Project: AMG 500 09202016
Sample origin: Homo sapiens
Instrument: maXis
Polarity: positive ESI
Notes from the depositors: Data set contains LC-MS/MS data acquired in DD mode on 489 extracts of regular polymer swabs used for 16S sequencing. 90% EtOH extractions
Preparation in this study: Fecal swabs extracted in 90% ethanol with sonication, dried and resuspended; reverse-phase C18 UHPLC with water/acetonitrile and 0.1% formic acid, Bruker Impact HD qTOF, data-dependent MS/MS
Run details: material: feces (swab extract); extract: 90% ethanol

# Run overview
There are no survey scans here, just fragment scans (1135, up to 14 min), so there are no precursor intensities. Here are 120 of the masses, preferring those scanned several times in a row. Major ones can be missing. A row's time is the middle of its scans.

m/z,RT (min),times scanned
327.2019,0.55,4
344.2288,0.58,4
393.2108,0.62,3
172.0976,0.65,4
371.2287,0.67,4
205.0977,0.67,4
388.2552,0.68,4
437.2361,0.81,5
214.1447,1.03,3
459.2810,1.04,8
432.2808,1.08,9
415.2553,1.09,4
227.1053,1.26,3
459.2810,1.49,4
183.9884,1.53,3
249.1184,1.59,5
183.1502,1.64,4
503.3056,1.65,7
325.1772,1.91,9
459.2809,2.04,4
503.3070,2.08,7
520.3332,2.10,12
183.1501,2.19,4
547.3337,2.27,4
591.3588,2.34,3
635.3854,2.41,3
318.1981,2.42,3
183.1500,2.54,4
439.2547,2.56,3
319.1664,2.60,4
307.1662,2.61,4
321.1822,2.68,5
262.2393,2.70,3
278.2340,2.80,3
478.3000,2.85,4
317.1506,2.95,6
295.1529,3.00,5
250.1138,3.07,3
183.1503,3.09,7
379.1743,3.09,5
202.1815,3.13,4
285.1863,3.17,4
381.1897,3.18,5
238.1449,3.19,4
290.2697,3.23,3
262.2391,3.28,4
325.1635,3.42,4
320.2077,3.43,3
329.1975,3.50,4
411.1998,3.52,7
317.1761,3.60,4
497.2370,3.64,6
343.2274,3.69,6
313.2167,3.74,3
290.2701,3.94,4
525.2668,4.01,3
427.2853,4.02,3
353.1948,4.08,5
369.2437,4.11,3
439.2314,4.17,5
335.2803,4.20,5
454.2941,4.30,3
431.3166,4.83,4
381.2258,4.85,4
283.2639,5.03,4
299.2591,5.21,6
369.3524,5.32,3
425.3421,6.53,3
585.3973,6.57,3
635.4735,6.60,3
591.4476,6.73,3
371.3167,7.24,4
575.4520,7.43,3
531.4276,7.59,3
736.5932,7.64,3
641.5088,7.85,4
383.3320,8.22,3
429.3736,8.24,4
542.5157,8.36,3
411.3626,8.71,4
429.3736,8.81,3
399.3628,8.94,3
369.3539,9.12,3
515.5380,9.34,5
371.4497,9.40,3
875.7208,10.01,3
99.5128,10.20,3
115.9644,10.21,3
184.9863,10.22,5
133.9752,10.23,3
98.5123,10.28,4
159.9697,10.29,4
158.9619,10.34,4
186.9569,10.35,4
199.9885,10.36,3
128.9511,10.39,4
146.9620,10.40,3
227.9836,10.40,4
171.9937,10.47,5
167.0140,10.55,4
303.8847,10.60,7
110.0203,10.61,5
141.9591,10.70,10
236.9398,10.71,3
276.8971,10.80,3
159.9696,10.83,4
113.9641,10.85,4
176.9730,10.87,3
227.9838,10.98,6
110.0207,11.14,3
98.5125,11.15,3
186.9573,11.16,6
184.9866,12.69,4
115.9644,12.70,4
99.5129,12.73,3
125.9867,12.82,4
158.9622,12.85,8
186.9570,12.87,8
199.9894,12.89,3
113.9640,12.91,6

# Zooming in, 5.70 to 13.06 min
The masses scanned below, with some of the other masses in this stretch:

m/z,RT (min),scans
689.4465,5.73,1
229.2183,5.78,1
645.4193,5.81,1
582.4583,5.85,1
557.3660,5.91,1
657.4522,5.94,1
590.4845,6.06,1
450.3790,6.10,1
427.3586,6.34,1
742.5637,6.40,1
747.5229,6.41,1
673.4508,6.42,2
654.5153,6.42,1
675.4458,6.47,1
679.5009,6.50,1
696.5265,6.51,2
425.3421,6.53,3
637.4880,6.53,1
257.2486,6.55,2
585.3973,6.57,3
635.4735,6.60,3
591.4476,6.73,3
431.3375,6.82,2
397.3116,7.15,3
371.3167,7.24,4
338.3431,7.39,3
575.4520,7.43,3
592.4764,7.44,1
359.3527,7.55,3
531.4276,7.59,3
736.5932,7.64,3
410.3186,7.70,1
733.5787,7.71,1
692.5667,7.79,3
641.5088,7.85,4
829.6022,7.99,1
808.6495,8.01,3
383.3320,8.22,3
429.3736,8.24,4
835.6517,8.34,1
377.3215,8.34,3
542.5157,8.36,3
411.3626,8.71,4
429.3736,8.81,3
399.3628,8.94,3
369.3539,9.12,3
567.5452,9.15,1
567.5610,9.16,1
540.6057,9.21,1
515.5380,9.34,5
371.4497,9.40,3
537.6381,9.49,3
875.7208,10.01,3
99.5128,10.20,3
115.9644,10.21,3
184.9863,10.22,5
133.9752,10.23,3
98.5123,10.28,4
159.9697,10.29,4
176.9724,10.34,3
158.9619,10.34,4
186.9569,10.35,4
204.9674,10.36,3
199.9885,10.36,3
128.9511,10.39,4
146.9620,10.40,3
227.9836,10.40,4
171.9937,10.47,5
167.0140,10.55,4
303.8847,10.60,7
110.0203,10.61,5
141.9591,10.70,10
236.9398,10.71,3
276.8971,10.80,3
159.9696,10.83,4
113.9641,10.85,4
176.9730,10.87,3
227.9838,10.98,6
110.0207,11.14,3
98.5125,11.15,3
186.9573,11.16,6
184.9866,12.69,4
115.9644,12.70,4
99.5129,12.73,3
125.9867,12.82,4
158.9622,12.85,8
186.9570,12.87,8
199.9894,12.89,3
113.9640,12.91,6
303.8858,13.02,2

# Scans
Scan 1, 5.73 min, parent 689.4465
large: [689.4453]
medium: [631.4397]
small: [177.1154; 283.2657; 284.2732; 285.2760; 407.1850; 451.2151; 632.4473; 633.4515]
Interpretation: Likely formula C34H66O12 ([M+Na]+, ion C34H66NaO12+). A better scan would help confirm this. Estimated probability 0.74.
Structure candidates for C34H66O12 [M+Na]+, most likely first: 0.21 CCCCCCCC(=O)OCCOCCOCCOCCOCCOCCOCCOCCOCCOC(=O)CCCCCCC; 0.12 CCCCC(CC)C(=O)OCCOCCOCCOCCOCCOCCOCCOCCOCCOC(=O)C(CC)CCCC; 0.11 CCCCCCCC(=O)OCCOCCOCCOCCOCCOCCOCCOCCOCCOC(=O)C(CC)CCCC; 0.56 other

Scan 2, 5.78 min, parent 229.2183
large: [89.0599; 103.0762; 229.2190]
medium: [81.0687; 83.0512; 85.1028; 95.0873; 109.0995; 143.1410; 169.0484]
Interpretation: Small ions: 103.0762 C5H11O2+, 89.0599 C4H9O2+.

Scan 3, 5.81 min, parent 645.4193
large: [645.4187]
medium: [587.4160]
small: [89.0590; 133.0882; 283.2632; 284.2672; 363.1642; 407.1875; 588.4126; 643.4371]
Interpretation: Likely CCCCCCCCCCCCCCCC(=O)OCCOCCOCCOCCOCCOCCOCCOCC(=O)O or a close isomer (C32H62O11, [M+Na]+). Estimated probability 0.71.
Fragment ions: 89.0590: C4H9O2+; 283.2632: C18H35O2+; 407.1875: C16H32NaO10+; 645.4187: precursor

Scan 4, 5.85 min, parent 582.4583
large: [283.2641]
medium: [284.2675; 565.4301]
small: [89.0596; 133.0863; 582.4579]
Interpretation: Likely CCCCCCCCCCCCCCCC(=O)OCCOCCOCCOCCOCCOCCOCCO or a close isomer (C30H60O9, [M+NH4]+). Estimated probability 0.75.
Fragment ions: 283.2641: C18H35O2+; 565.4301: C30H61O9+ loss of NH3; 582.4579: precursor

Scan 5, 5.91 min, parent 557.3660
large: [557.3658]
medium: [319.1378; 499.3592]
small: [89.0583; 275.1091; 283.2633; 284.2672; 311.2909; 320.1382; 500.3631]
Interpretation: Likely CCCCCCCCCCCCCCCC(=O)OCCOCCOCCOCCOCCOCC(=O)O or a close isomer (C28H54O9, [M+Na]+). Estimated probability 0.73. Class: Carboxylic acids and derivatives.
Fragment ions: 275.1091: C10H20NaO7+; 283.2633: C18H35O2+; 499.3592: C26H52NaO7+ loss of C2H2O2; 557.3658: precursor

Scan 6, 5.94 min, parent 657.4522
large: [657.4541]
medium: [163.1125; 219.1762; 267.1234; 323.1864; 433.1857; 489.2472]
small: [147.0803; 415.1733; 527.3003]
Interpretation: Best ion formula, uncertain: C34H66NaO10+. Another ion of the same compound would help confirm this. Estimated probability 0.65.
Fragment ions: 147.0803: C10H11O+; 163.1125: C11H15O+; 267.1234: C14H19O5+; 323.1864: C18H27O5+; 657.4541: precursor

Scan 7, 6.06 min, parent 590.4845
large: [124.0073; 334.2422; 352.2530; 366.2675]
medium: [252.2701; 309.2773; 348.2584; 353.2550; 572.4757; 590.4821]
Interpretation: Likely formula C33H67NO5S ([M+H]+, ion C33H68NO5S+). Estimated probability 0.97.
Structure candidates for C33H67NO5S [M+H]+, most likely first: 0.18 2-(hexadecanoylamino)-3-hydroxyheptadecane-1-sulfonic acid, CCCCCCCCCCCCCCCC(=O)NC(CS(=O)(=O)O)C(O)CCCCCCCCCCCCCC; 0.82 other
Fragment ions: 124.0073: C2H6NO3S+; 252.2701: C17H34N+; 309.2773: C20H37O2+; 334.2422: C17H36NO3S+; 348.2584: C18H38NO3S+; 352.2530: C17H38NO4S+; 366.2675: C18H40NO4S+; 590.4821: precursor

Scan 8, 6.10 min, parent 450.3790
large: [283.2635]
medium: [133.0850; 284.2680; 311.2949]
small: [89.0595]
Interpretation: Ion formula C24H52NO6+; adduct and structure open. Much of the strong signal is not assigned to this ion.

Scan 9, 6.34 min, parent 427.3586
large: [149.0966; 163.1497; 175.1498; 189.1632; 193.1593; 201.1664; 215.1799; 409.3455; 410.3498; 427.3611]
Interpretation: Small ions: 149.0966 C10H13O+.

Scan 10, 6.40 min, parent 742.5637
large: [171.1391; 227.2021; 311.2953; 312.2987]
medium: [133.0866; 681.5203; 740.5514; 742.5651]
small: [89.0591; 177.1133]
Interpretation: Best ion formula, uncertain: C38H80NO12+.

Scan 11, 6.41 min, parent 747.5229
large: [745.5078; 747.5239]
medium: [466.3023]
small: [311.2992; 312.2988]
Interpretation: Best ion formula, uncertain: C38H76NaO12+. A better scan would help confirm this.

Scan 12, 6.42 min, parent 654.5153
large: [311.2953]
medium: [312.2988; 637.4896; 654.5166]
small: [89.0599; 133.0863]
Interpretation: Likely CCCCCCCCCCCCCCCCCC(=O)OCCOCCOCCOCCOCCOCCOCCOCCO or a close isomer (C34H68O10, [M+NH4]+). Estimated probability 0.74.
Fragment ions: 311.2953: C20H39O2+; 637.4896: C34H69O10+ loss of NH3; 654.5166: precursor

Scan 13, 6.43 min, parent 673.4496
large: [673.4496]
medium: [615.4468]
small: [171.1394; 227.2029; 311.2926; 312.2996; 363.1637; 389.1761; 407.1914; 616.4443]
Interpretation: Tentatively CCCCCCCCCCCCCCCCCC(=O)OCCOCCOCCOCCOCCOCCOCCOCC(=O)O or a related isomer (C34H66O11, [M+Na]+). A better scan would help confirm this. Estimated probability 0.54.
Fragment ions: 407.1914: C18H31O10+; 673.4496: precursor

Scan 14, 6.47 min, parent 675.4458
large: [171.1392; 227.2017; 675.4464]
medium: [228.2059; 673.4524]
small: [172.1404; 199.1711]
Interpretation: Comes out with scan 12, and the two masses fit one molecule, C34H68O10, as [M+NH4]+ there and [M+K]+ here. The ion is then C34H68KO10+.

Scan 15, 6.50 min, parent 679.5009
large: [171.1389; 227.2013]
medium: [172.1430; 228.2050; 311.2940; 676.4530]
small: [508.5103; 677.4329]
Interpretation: Likely CCCCCCCCCCCC(=O)OCCOCCOCCOCCOCCOCCOCCOCCOC(=O)CCCCCCC or a close isomer (C36H70O11, [M+H]+). Estimated probability 0.74.
Fragment ions: 171.1389: C10H19O2+; 227.2013: C14H27O2+; 311.2940: C20H39O2+

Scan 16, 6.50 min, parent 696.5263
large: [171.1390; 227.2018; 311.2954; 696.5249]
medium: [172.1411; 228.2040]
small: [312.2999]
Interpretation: Elutes with scan 15, and the two masses fit one molecule, C36H70O11, as [M+H]+ there and [M+NH4]+ here. Likely CCCCCCCCCCCC(=O)OCCOCCOCCOCCOCCOCCOCCOCCOC(=O)CCCCCCC or a close isomer (C36H70O11, [M+NH4]+). Estimated probability 0.72.
Fragment ions: 171.1390: C10H19O2+; 227.2018: C14H27O2+; 311.2954: C20H39O2+; 696.5249: precursor

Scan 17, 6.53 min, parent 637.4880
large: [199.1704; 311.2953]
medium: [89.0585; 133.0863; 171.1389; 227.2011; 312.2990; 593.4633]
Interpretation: Tentatively CCCCCCCCCCCCCCCCCC(=O)OCCOCCOCCOCCOCCOCCOCCOCCO or a related isomer (C34H68O10, [M+H]+). Estimated probability 0.60.
Fragment ions: 171.1389: C10H19O2+; 199.1704: C12H23O2+; 227.2011: C14H27O2+; 311.2953: C20H39O2+; 593.4633: C32H65O9+ loss of C2H4O

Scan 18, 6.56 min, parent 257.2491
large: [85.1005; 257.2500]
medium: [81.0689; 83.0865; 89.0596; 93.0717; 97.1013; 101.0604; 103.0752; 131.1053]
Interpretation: Small ions: 101.0604 C5H9O2+, 97.1013 C7H13+, 89.0596 C4H9O2+.

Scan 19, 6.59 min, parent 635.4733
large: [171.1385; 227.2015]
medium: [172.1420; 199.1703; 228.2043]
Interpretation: Tentatively CCCCCCCCCCCC(=O)OCCOCCOCCOCCOCCOCCOCCOC(=O)CCCCCCC or a related isomer (C34H66O10, [M+H]+). Estimated probability 0.69.
Fragment ions: 171.1385: C10H19O2+; 199.1703: C12H23O2+; 227.2015: C14H27O2+

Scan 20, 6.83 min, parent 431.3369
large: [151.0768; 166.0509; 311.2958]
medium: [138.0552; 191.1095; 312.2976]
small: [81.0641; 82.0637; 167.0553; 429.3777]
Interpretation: Likely Sorbitan stearate, CCCCCCCCCCCCCCCCCC(=O)OCC(O)C1OCC(O)C1O or a close isomer (C24H46O6, [M+H]+). A better scan would help confirm this. Estimated probability 0.75.
Fragment ions: 311.2958: C20H39O2+

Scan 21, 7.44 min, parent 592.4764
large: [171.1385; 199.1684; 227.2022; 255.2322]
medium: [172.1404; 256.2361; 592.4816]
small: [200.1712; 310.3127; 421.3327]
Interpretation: Small ions: 171.1385 C10H19O2+. Tentative formulas, best first: C39H62NO3+, score 0.12.

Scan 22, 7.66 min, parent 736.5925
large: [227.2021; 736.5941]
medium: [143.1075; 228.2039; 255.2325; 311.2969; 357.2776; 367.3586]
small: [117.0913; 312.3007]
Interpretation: Small ions: 143.1075 C8H15O2+, 117.0913 C6H13O2+.

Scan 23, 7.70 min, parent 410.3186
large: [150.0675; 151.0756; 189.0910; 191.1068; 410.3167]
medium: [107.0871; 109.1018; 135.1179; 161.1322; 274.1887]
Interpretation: Small ions: 161.1322 C12H17+, 109.1018 C8H13+. Tentative formulas, best first: C24H45NO2P+, score 0.10.

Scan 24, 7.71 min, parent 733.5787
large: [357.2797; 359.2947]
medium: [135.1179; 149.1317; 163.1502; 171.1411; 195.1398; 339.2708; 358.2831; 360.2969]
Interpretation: Small ions: 149.1317 C11H17+.

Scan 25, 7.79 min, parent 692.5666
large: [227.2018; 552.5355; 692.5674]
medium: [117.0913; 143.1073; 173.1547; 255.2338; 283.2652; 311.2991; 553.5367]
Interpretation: Small ions: 143.1073 C8H15O2+, 117.0913 C6H13O2+.

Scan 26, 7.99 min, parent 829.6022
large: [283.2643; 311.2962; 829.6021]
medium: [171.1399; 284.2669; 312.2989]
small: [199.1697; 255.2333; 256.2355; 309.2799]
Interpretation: Best ion formula, uncertain: C44H86NaO12+. Another ion of the same compound would help confirm this. Estimated probability 0.70.
Fragment ions: 199.1697: C12H23O2+; 255.2333: C16H31O2+; 283.2643: C18H35O2+; 309.2799: C20H37O2+; 311.2962: C20H39O2+; 829.6021: precursor

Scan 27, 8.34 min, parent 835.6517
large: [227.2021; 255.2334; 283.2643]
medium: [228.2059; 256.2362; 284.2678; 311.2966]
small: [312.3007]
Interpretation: Best ion formula, uncertain: C46H91O12+. Another ion of the same compound would help confirm this. Estimated probability 0.84.
Fragment ions: 255.2334: C16H31O2+; 283.2643: C18H35O2+

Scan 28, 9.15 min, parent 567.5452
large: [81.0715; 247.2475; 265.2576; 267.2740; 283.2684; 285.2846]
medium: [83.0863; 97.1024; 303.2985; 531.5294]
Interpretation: Small ions: 83.0863 C6H11+.

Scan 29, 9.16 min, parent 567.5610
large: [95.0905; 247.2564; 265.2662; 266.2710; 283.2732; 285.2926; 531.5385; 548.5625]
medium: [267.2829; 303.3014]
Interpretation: Mass differences fit 2 H2O to 531.5385.

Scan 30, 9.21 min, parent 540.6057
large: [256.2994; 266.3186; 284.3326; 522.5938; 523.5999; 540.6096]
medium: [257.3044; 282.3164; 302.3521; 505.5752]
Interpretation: Mass differences fit H2O to 522.5938.

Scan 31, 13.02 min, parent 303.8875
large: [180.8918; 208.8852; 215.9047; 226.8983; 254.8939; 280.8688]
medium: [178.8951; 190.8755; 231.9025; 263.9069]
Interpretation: Reads as inorganic or metal-containing ion. Estimated probability 0.65.

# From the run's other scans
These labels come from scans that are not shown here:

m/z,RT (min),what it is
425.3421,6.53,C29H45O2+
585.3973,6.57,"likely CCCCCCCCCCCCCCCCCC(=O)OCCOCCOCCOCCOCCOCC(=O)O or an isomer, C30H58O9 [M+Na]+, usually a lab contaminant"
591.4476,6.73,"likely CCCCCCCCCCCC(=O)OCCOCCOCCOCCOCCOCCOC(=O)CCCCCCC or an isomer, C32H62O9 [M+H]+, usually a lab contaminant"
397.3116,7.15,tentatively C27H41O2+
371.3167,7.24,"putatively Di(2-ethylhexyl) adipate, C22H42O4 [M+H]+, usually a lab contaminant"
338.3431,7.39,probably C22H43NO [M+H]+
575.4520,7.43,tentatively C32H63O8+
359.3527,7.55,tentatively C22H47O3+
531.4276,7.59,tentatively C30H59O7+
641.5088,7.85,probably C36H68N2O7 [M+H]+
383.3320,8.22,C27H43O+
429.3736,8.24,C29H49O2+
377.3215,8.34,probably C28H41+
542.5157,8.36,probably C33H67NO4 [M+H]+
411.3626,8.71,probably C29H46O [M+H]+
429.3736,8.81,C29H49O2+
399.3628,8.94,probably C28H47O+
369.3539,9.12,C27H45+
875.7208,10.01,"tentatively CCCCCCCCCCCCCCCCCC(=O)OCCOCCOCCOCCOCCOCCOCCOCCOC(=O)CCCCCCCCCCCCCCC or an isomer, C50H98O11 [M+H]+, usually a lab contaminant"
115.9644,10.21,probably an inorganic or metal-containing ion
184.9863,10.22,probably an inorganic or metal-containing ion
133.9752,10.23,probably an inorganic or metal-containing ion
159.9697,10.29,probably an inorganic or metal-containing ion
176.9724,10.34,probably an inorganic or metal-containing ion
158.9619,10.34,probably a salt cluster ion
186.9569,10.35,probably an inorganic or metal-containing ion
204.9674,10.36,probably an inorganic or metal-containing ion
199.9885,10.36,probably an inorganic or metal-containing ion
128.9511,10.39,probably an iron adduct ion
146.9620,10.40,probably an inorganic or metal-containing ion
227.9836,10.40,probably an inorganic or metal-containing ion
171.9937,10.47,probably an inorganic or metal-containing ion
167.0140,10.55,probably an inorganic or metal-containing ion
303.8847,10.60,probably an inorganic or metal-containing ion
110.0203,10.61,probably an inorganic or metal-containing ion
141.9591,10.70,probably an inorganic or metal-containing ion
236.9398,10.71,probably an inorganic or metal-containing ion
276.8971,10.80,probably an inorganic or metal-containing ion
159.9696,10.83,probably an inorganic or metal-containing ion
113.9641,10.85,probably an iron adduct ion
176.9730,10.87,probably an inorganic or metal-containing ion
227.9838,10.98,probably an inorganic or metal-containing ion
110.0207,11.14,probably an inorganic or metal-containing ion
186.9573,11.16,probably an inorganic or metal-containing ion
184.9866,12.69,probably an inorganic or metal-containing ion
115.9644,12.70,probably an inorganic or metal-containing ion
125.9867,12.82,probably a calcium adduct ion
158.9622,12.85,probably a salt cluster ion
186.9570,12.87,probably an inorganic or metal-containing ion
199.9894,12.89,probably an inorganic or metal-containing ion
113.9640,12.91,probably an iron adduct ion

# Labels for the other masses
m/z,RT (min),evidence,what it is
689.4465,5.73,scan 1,probably C34H66O12 [M+Na]+
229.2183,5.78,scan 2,unknown
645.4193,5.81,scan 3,"likely CCCCCCCCCCCCCCCC(=O)OCCOCCOCCOCCOCCOCCOCCOCC(=O)O or an isomer, C32H62O11 [M+Na]+, usually a lab contaminant"
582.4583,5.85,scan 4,"likely CCCCCCCCCCCCCCCC(=O)OCCOCCOCCOCCOCCOCCOCCO or an isomer, C30H60O9 [M+NH4]+, usually a lab contaminant"
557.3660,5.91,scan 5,"likely CCCCCCCCCCCCCCCC(=O)OCCOCCOCCOCCOCCOCC(=O)O or an isomer, C28H54O9 [M+Na]+, usually a lab contaminant"
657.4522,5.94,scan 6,tentatively C34H66NaO10+
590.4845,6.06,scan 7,probably C33H67NO5S [M+H]+
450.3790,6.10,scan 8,probably C24H52NO6+ (the spectrum may be mixed)
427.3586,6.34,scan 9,unknown
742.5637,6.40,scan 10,tentatively C38H80NO12+
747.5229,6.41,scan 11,tentatively C38H76NaO12+
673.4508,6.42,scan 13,"tentatively CCCCCCCCCCCCCCCCCC(=O)OCCOCCOCCOCCOCCOCCOCCOCC(=O)O or an isomer, C34H66O11 [M+Na]+, usually a lab contaminant"
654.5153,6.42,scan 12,"likely CCCCCCCCCCCCCCCCCC(=O)OCCOCCOCCOCCOCCOCCOCCOCCO or an isomer, C34H68O10 [M+NH4]+, usually a lab contaminant"
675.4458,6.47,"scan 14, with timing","probably [M+K]+ of the molecule that gives 654.5153 (C34H68O10), usually a lab contaminant"
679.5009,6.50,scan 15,"likely CCCCCCCCCCCC(=O)OCCOCCOCCOCCOCCOCCOCCOCCOC(=O)CCCCCCC or an isomer, C36H70O11 [M+H]+, usually a lab contaminant"
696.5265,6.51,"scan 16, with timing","probably [M+NH4]+ of the molecule that gives 679.5009 (C36H70O11), usually a lab contaminant"
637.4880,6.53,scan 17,"tentatively CCCCCCCCCCCCCCCCCC(=O)OCCOCCOCCOCCOCCOCCOCCOCCO or an isomer, C34H68O10 [M+H]+, usually a lab contaminant"
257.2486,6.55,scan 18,unknown
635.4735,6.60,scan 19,"tentatively CCCCCCCCCCCC(=O)OCCOCCOCCOCCOCCOCCOCCOC(=O)CCCCCCC or an isomer, C34H66O10 [M+H]+, usually a lab contaminant"
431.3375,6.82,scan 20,"likely Sorbitan stearate or an isomer, C24H46O6 [M+H]+, usually a lab contaminant"
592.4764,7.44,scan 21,unknown
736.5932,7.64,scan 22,unknown
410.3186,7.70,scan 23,unknown
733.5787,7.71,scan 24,unknown
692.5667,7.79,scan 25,unknown
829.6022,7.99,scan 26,tentatively C44H86NaO12+
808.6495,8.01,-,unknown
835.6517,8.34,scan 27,tentatively C46H91O12+
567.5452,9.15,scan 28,unknown
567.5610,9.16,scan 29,unknown
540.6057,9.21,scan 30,unknown
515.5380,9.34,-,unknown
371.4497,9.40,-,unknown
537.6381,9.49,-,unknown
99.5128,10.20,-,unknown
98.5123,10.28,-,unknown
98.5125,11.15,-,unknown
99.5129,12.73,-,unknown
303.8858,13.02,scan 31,probably an inorganic or metal-containing ion

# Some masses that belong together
- At 6.42 min, 2 masses probably come from one molecule, likely CCCCCCCCCCCCCCCCCC(=O)OCCOCCOCCOCCOCCOCCOCCOCCO or an isomer (C34H68O10), usually a lab contaminant: 654.5153 [M+NH4]+ and 675.4458 [M+K]+.
- At 6.50 min, 2 masses probably come from one molecule, likely CCCCCCCCCCCC(=O)OCCOCCOCCOCCOCCOCCOCCOCCOC(=O)CCCCCCC or an isomer (C36H70O11), usually a lab contaminant: 679.5009 [M+H]+ and 696.5265 [M+NH4]+.